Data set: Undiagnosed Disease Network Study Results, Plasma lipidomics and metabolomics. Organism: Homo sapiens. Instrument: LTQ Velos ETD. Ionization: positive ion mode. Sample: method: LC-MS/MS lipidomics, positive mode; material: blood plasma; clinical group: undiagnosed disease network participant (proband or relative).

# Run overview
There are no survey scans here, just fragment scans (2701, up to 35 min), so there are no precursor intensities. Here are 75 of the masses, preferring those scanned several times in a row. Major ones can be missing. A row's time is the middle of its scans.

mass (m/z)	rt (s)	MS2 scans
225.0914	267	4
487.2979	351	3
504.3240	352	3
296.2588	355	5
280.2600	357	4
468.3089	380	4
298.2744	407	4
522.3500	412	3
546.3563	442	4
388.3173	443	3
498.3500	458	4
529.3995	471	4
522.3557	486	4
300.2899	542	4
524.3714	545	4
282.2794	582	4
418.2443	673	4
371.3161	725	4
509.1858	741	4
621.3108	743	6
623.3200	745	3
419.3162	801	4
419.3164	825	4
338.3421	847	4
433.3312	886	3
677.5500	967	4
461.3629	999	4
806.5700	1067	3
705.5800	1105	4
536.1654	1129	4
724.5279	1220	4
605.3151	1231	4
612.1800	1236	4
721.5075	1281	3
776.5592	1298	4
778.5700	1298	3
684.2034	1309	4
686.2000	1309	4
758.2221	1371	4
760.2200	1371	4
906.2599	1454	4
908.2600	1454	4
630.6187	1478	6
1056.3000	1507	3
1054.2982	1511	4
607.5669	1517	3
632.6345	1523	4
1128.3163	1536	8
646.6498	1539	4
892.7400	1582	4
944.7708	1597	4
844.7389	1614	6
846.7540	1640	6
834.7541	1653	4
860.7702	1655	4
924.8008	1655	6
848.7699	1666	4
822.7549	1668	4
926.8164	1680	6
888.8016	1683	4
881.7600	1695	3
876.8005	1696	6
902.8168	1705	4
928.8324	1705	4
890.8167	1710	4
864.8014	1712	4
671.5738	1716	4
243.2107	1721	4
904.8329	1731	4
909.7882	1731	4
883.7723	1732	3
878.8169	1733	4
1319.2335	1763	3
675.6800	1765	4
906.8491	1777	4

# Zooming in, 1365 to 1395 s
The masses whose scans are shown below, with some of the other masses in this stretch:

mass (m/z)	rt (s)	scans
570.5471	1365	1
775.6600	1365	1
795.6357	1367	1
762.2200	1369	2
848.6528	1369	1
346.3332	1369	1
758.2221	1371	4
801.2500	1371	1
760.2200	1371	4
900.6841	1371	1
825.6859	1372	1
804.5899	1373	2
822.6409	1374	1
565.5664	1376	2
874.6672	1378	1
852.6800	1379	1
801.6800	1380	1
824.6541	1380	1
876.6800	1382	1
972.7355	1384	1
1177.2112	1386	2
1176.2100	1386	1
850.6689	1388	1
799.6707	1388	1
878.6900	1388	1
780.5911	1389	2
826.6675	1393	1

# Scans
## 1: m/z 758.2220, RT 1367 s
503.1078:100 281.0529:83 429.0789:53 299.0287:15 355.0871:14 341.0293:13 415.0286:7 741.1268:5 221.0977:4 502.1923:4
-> Likely siloxane background ion. This scan alone may not settle the call.

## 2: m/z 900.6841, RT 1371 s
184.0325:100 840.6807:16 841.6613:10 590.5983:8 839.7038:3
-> Best ion formula, uncertain: C54H95NO7P+. This scan alone may not settle the call.

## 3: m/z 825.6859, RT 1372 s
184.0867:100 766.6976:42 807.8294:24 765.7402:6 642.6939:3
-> Likely the lipid SM 43:3;O2 (C48H93N2O6P, [M+H]+). This scan alone may not settle the call.

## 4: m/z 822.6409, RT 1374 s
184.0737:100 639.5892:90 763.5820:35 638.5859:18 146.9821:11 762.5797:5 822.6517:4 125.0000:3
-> Tentatively the lipid PC O-40:5 (C48H88NO7P, [M+H]+).
Annotated peaks:
  184.0737: C5H15NO4P+
  638.5859: C43H76NO2+
  639.5892: C47H75+
  762.5797: C45H81NO6P+ (C3H8O lost)

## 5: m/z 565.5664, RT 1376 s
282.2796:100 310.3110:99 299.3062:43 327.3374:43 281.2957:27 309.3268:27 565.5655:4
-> [M+H]+ of C36H72N2O2; probably N-[2-(hexadecanoylamino)ethyl]octadecanamide, CCCCCCCCCCCCCCCCCC(=O)NCCNC(=O)CCCCCCCCCCCCCCC or a near isomer. Class: Fatty Acyls.
Annotated peaks:
  281.2957: C18H37N2+
  282.2796: C18H36NO+
  299.3062: C18H39N2O+
  309.3268: C20H41N2+
  310.3110: C20H40NO+
  327.3374: C20H43N2O+
  565.5655: precursor

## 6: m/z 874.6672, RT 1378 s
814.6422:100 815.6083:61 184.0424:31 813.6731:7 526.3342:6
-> Best ion formula, uncertain: C52H93NO7P+. This scan alone may not settle the call.

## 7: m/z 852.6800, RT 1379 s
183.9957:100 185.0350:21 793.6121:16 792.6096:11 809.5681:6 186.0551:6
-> Likely formula C50H94NO7P ([M+H]+, ion C50H95NO7P+). This scan alone may not settle the call.
Annotated peaks:
  186.0551: C11H8NO2+
  793.6121: C47H86O7P+ (C3H9N lost)

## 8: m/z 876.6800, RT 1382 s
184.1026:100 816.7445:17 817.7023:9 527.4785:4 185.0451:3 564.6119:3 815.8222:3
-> Best ion formula, uncertain: C52H95NO7P+. This scan alone may not settle the call.

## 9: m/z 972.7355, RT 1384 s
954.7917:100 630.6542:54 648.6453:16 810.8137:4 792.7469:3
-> Best ion formula, uncertain: C54H102NO13+. This scan alone may not settle the call. Much of the strong signal is not assigned to this ion.

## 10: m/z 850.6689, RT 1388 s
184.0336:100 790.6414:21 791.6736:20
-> Composition C50H93NO7P+; not identified further. This scan alone may not settle the call. Much of the strong signal is not assigned to this ion.

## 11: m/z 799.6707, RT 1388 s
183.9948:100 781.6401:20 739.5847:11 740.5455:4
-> Best ion formula, uncertain: C46H92N2O6P+. This scan alone may not settle the call.

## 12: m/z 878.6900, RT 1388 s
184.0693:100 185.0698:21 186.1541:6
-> Best ion formula, uncertain: C52H95NO7P+. The selected precursor is its M+2 isotope peak.

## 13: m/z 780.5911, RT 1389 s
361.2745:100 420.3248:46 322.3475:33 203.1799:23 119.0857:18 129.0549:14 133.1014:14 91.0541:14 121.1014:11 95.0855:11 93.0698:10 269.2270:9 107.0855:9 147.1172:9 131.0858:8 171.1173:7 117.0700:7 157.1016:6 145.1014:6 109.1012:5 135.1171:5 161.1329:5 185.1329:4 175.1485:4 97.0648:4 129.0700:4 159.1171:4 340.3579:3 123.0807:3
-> Composition C45H83NO7P+; not identified further. Class: Glycerophospholipids.
Annotated peaks:
  91.0541: C7H7+
  93.0698: C7H9+
  95.0855: C7H11+
  97.0648: C6H9O+
  107.0855: C8H11+
  109.1012: C8H13+
  117.0700: C9H9+
  119.0857: C9H11+
  121.1014: C9H13+
  129.0549: C6H9O3+
  131.0858: C10H11+
  133.1014: C10H13+
  135.1171: C10H15+
  145.1014: C11H13+
  147.1172: C11H15+
  157.1016: C12H13+
  161.1329: C12H17+
  171.1173: C13H15+
  175.1485: C13H19+
  185.1329: C14H17+
  203.1799: C15H23+
  269.2270: C20H29+
  322.3475: C22H44N+
  361.2745: C23H37O3+

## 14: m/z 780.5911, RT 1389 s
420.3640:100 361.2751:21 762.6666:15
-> Best ion formula, uncertain: C45H83NO7P+. This scan alone may not settle the call.
Annotated peaks:
  361.2751: C23H37O3+
  420.3640: C30H46N+

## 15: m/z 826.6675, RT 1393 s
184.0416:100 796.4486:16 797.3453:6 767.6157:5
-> Best ion formula, uncertain: C48H93NO7P+. This scan alone may not settle the call. Much of the strong signal is not assigned to this ion.

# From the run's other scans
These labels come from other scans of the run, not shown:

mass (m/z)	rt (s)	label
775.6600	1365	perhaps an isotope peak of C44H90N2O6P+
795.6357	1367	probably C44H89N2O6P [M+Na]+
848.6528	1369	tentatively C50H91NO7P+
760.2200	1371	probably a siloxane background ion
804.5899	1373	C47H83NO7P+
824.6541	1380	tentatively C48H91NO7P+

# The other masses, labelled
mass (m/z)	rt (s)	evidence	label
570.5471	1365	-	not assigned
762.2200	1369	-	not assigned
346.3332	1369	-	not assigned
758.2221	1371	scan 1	probably a siloxane background ion
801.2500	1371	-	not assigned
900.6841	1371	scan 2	tentatively C54H95NO7P+
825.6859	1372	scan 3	likely SM 43:3;O2, C48H93N2O6P [M+H]+
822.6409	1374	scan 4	tentatively PC O-40:5, C48H88NO7P [M+H]+
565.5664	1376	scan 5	likely N-[2-(hexadecanoylamino)ethyl]octadecanamide or an isomer, C36H72N2O2 [M+H]+, usually a lab contaminant
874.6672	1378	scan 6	tentatively C52H93NO7P+
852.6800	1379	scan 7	probably C50H94NO7P [M+H]+
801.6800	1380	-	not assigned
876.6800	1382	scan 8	tentatively C52H95NO7P+
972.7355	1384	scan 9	tentatively C54H102NO13+ (the spectrum may be mixed)
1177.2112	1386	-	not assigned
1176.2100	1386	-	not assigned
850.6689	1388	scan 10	probably C50H93NO7P+ (the spectrum may be mixed)
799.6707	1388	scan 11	tentatively C46H92N2O6P+
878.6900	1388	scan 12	perhaps an isotope peak of C52H95NO7P+
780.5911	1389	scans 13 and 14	C45H83NO7P+
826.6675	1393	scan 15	tentatively C48H93NO7P+ (the spectrum may be mixed)